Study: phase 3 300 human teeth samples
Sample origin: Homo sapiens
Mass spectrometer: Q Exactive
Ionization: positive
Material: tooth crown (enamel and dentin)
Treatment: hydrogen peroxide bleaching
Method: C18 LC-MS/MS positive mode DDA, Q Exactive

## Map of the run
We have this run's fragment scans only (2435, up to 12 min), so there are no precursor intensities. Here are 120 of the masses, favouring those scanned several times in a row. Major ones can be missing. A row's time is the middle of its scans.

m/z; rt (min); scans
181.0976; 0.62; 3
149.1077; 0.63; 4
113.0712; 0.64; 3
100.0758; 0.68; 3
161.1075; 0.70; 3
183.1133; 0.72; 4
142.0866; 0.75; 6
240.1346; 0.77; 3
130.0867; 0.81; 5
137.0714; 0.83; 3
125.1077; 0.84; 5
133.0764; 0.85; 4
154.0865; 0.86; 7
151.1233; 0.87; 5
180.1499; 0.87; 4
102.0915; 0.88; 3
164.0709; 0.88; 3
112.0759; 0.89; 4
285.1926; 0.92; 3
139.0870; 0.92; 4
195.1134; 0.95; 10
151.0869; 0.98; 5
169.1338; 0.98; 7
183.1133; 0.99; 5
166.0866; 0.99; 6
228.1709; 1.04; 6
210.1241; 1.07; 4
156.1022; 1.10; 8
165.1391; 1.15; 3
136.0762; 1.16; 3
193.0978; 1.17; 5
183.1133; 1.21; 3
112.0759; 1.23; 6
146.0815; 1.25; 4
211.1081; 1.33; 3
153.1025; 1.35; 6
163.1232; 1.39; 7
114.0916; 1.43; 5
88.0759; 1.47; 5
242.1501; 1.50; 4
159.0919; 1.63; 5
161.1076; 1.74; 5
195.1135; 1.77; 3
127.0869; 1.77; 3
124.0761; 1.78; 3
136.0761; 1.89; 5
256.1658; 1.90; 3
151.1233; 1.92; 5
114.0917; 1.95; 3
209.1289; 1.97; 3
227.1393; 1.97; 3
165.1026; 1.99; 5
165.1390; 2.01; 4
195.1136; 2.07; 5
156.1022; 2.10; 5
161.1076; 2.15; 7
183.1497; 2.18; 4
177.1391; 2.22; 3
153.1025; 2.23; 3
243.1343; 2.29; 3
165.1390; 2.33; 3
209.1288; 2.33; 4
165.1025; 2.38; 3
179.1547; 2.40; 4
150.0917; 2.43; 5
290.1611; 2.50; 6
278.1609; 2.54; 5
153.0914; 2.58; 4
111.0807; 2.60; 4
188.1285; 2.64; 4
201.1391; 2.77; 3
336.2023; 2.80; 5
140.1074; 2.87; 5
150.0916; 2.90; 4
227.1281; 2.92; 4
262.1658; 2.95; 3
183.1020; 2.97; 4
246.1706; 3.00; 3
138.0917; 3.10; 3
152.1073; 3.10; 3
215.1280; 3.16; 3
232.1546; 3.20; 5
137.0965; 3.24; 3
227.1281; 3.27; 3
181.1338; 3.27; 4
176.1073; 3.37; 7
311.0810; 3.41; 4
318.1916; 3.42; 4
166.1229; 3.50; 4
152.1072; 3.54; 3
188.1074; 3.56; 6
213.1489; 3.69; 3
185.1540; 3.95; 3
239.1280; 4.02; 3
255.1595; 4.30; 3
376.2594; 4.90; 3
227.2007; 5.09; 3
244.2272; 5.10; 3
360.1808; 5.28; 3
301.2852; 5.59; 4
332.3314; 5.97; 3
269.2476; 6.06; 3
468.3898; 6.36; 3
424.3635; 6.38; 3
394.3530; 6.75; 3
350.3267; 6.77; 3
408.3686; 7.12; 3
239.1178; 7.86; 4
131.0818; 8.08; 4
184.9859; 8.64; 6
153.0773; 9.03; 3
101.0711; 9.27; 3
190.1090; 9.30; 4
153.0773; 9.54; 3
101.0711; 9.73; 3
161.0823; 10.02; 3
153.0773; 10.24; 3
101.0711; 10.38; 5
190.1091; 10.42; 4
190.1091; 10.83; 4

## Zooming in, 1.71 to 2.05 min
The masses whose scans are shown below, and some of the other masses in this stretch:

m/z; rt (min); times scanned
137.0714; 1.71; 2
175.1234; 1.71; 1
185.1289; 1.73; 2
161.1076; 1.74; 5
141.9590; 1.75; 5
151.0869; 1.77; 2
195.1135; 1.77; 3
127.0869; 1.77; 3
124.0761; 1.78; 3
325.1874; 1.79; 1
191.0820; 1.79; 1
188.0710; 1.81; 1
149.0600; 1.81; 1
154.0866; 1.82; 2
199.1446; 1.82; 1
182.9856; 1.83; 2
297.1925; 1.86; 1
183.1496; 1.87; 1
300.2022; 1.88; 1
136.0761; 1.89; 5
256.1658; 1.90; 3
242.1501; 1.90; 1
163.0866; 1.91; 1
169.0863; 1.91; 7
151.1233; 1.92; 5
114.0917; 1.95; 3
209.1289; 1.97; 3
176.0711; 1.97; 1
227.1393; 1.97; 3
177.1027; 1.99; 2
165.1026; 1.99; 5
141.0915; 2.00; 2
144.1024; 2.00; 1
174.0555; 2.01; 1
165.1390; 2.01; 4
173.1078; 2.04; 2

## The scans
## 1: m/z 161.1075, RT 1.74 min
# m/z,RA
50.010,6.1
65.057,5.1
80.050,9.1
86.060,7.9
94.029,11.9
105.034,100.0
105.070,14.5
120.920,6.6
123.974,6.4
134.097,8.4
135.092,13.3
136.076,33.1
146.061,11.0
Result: Tentative composition C10H13N2+. Some main peaks are unassigned, so the spectrum may be mixed.

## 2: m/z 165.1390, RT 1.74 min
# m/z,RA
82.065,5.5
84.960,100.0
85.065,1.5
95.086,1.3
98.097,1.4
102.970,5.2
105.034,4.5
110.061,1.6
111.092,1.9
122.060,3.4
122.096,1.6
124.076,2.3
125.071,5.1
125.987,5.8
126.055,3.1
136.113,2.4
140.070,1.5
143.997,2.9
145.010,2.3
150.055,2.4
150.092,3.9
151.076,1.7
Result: The ion is C10H17N2+. This scan alone may not settle the call. Some main peaks are unassigned, so the spectrum may be mixed.

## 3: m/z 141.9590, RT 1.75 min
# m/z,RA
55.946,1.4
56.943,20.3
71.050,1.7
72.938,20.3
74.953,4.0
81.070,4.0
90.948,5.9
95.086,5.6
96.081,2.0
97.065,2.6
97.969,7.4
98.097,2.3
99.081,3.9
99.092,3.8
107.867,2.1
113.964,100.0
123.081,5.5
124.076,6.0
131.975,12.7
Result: Likely iron adduct ion: FeC3H4NO2+. Estimated probability 0.97.

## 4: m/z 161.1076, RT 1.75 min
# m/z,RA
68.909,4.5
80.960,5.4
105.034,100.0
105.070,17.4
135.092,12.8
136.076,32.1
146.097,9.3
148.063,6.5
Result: Tentative composition C10H13N2+. This scan alone may not settle the call. Some main peaks are unassigned, so the spectrum may be mixed.

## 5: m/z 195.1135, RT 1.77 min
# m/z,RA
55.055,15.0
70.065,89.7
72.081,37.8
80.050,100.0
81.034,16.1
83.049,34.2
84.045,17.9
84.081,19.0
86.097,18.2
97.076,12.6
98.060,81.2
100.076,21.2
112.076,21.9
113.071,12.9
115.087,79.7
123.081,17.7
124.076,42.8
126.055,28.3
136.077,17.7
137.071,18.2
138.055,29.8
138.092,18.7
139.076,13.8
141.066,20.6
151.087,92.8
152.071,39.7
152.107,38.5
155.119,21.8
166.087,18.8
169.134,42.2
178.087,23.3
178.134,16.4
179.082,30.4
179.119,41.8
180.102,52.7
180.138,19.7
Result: The ion is C10H15N2O2+. This scan alone may not settle the call. Estimated probability 0.91.
Annotated peaks: 179.082 C9H11N2O2+ loss of CH4 | 178.087 C10H12NO2+ loss of NH3 | 166.087 C9H12NO2+ loss of CH3N | 152.107 C9H14NO+ loss of HNCO | 152.071 C8H10NO2+ loss of C2H5N | 151.087 C8H11N2O+ loss of C2H4O | 141.066 C6H9N2O2+ loss of C4H6 | 139.076 C8H11O2+ loss of C2H4N2 | 138.092 C8H12NO+ loss of C2H3NO | 138.055 C7H8NO2+ loss of C3H7N | 137.071 C7H9N2O+ loss of C3H6O | 136.077 C8H10NO+ loss of C2H5NO | 126.055 C6H8NO2+ loss of C4H7N | 124.076 C7H10NO+ loss of C3H5NO | 123.081 C8H11O+ loss of C2H4N2O | 115.087 C5H11N2O+ loss of C5H4O | 113.071 C5H9N2O+ loss of C5H6O | 112.076 C6H10NO+ loss of C4H5NO | 100.076 C5H10NO+ loss of C5H5NO | 98.060 C5H8NO+ loss of C5H7NO | 97.076 C5H9N2+ loss of C5H6O2 | 86.097 C5H12N+ loss of C5H3NO2 | 84.081 C5H10N+ loss of C5H5NO2 | 84.045 C4H6NO+ loss of C6H9NO | 83.049 C5H7O+ loss of C5H8N2O | 81.034 C5H5O+ loss of C5H10N2O | 80.050 C5H6N+ loss of C5H9NO2 | 72.081 C4H10N+ loss of C6H5NO2 | 70.065 C4H8N+ loss of C6H7NO2 | 55.055 C4H7+ loss of C6H8N2O2

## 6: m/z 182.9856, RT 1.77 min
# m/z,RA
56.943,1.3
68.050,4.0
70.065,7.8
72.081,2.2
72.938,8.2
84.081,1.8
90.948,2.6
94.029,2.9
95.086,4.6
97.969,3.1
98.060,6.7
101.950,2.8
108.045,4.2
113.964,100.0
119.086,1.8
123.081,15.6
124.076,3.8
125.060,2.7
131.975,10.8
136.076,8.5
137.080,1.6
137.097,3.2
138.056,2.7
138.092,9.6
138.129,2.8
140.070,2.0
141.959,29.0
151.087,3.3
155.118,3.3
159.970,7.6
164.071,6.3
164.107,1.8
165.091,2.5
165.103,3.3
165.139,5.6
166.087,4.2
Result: Likely iron adduct ion: FeC5H7N2O2+. Estimated probability 0.70.

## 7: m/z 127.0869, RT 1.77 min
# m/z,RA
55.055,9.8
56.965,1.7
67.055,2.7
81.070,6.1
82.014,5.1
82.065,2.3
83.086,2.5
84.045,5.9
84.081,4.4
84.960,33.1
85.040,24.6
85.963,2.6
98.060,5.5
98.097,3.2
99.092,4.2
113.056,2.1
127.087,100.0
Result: Ion C6H11N2O+, likely [M+H]+ of C6H10N2O; structure open. Estimated probability 0.80.
Annotated peaks: 127.087 C6H11N2O+ (precursor) | 99.092 C5H11N2+ loss of CO | 98.060 C5H8NO+ loss of CH3N | 85.040 C3H5N2O+ loss of C3H6 | 84.081 C5H10N+ loss of HNCO | 84.045 C4H6NO+ loss of C2H5N | 82.065 C5H8N+ loss of CH3NO | 67.055 C5H7+ loss of CH4N2O | 55.055 C4H7+ loss of C2H4N2O

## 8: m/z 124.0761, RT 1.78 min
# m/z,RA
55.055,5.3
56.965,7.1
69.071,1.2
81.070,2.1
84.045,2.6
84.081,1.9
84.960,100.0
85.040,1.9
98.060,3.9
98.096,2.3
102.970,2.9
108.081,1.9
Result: Tentative composition C7H10NO+. This scan alone may not settle the call. Some main peaks are unassigned, so the spectrum may be mixed.

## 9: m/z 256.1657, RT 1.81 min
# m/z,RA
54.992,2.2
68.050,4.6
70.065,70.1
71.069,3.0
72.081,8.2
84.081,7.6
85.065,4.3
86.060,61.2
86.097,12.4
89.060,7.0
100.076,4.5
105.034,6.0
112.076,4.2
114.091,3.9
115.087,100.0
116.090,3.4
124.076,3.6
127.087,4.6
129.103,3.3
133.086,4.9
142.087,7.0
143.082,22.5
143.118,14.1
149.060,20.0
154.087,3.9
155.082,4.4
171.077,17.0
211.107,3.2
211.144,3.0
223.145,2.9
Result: Tentative composition C12H22N3O3+. Estimated probability 0.82. Class: Carboxylic acids and derivatives.
Annotated peaks: 171.077 C7H11N2O3+ loss of C5H11N | 155.082 C7H11N2O2+ loss of C5H11NO | 149.060 C9H9O2+ | 143.118 C7H15N2O+ loss of C5H7NO2 | 143.082 C6H11N2O2+ loss of C6H11NO | 142.087 C7H12NO2+ loss of C5H10N2O | 127.087 C6H11N2O+ loss of C6H11NO2 | 115.087 C5H11N2O+ loss of C7H11NO2 | 112.076 C6H10NO+ loss of C6H12N2O2 | 105.034 C7H5O+ | 100.076 C5H10NO+ loss of C7H12N2O2 | 86.097 C5H12N+ loss of C7H10N2O3 | 86.060 C4H8NO+ loss of C8H14N2O2 | 85.065 C5H9O+ loss of C7H13N3O2 | 84.081 C5H10N+ loss of C7H12N2O3 | 72.081 C4H10N+ loss of C8H12N2O3 | 70.065 C4H8N+ loss of C8H14N2O3 | 68.050 C4H6N+ loss of C8H16N2O3

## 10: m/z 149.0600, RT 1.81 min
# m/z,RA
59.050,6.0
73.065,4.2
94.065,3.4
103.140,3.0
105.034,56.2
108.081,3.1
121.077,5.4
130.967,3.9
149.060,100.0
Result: [M+H]+ of C9H8O2; best candidate, uncertain: Cinnamic acid, O=C(O)C=Cc1ccccc1. Estimated probability 0.56.
Possible structures for C9H8O2 [M+H]+ (probability): Cinnamic acid, O=C(O)C=Cc1ccccc1 56% | Vinyl benzoate, C=COC(=O)c1ccccc1 13% | none of these 31%
Annotated peaks: 149.060 C9H9O2+ (precursor) | 105.034 C7H5O+ loss of C2H4O

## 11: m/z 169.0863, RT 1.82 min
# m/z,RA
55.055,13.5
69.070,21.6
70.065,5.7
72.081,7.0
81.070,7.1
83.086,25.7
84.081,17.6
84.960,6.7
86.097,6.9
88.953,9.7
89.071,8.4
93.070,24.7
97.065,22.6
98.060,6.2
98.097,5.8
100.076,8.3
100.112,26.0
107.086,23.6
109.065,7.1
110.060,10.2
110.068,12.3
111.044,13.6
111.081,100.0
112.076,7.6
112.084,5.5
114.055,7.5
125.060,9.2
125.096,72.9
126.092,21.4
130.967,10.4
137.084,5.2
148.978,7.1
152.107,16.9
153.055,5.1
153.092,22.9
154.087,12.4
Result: Mass differences fit CO2 to 125.096, C3H2O3 to 83.086. Low-mass fragments fit 153.092 C9H13O2+, 153.055 C8H9O3+, 125.096 C8H13O+, 125.060 C7H9O2+, 114.055 C5H8NO2+, 112.076 C6H10NO+, 111.081 C7H11O+, 111.044 C6H7O2+, 110.060 C6H8NO+, 109.065 C7H9O+, 107.086 C8H11+, 100.076 C5H10NO+, 98.060 C5H8NO+, 97.065 C6H9O+, 93.070 C7H9+, 89.071 C3H9N2O+, 83.086 C6H11+, 81.070 C6H9+, 69.070 C5H9+, 55.055 C4H7+.

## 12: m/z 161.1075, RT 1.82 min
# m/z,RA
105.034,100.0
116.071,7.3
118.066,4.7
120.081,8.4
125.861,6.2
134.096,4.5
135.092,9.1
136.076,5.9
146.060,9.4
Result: Tentative composition C10H13N2+. Some main peaks are unassigned, so the spectrum may be mixed.

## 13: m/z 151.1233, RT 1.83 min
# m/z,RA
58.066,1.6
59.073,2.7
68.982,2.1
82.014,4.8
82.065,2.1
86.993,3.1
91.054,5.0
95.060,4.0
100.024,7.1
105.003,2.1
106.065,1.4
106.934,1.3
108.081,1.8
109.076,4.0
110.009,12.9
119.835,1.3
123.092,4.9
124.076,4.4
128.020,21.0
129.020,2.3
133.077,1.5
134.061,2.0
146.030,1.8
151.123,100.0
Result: Tentative composition C9H15N2+. This scan alone may not settle the call.

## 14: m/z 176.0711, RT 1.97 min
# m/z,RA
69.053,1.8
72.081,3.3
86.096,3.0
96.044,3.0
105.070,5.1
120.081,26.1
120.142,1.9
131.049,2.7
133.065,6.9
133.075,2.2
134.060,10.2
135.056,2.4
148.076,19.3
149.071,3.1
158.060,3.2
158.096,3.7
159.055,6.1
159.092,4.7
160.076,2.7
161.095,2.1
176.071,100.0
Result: Ion C10H10NO2+, likely [M+H]+ of C10H9NO2; structure open. Estimated probability 0.82.
Possible structures for C10H9NO2 [M+H]+ (probability): 7-Amino-4-methylcoumarin, Cc1cc(=O)oc2cc(N)ccc12 17% | none of these 83%
Annotated peaks: 176.071 C10H10NO2+ (precursor) | 158.060 C10H8NO+ loss of H2O | 148.076 C9H10NO+ loss of CO | 134.060 C8H8NO+ loss of C2H2O | 133.065 C9H9O+ loss of HNCO | 131.049 C9H7O+ loss of CH3NO | 120.081 C8H10N+ loss of C2O2 | 105.070 C8H9+ loss of C2HNO2 | 96.044 C5H6NO+ loss of C5H4O

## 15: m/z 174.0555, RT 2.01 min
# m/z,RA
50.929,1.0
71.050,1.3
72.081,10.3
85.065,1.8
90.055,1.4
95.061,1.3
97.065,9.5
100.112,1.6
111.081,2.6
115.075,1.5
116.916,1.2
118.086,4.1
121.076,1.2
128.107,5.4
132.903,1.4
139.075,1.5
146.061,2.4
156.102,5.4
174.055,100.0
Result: Tentative composition C10H8NO2+. This spectrum alone may not be enough to confirm it.

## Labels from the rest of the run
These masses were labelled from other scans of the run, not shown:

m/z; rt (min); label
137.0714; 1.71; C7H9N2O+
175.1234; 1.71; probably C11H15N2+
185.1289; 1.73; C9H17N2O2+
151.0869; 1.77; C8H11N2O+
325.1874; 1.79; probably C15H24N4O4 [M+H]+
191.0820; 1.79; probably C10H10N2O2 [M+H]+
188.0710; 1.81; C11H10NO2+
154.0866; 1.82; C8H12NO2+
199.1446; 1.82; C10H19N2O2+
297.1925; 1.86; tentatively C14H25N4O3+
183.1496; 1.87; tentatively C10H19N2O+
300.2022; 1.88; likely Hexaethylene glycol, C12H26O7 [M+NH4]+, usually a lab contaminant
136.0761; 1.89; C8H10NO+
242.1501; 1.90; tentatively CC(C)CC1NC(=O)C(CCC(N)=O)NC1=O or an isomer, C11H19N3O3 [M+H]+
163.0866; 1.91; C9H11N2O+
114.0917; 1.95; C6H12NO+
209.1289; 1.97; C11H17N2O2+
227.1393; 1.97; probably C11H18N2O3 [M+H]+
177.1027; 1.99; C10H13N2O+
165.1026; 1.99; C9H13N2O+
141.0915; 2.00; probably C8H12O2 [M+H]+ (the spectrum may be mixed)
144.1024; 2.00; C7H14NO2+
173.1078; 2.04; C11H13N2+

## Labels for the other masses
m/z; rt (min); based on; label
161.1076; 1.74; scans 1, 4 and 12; tentatively C10H13N2+ (the spectrum may be mixed)
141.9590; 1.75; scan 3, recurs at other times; probably an iron adduct ion (perhaps background, or a peak's tail)
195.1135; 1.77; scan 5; probably C10H15N2O2+
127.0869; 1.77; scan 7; probably C6H10N2O [M+H]+
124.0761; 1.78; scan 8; tentatively C7H10NO+ (the spectrum may be mixed)
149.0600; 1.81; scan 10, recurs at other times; tentatively Cinnamic acid, C9H8O2 [M+H]+ (perhaps background, or a peak's tail)
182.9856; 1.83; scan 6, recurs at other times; probably an iron adduct ion (perhaps background, or a peak's tail)
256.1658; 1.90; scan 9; tentatively C12H22N3O3+
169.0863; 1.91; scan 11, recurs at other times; not assigned (perhaps background, or a peak's tail)
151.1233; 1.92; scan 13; tentatively C9H15N2+
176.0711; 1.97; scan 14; probably C10H9NO2 [M+H]+
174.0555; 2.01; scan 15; tentatively C10H8NO2+
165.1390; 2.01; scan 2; probably C10H17N2+ (the spectrum may be mixed)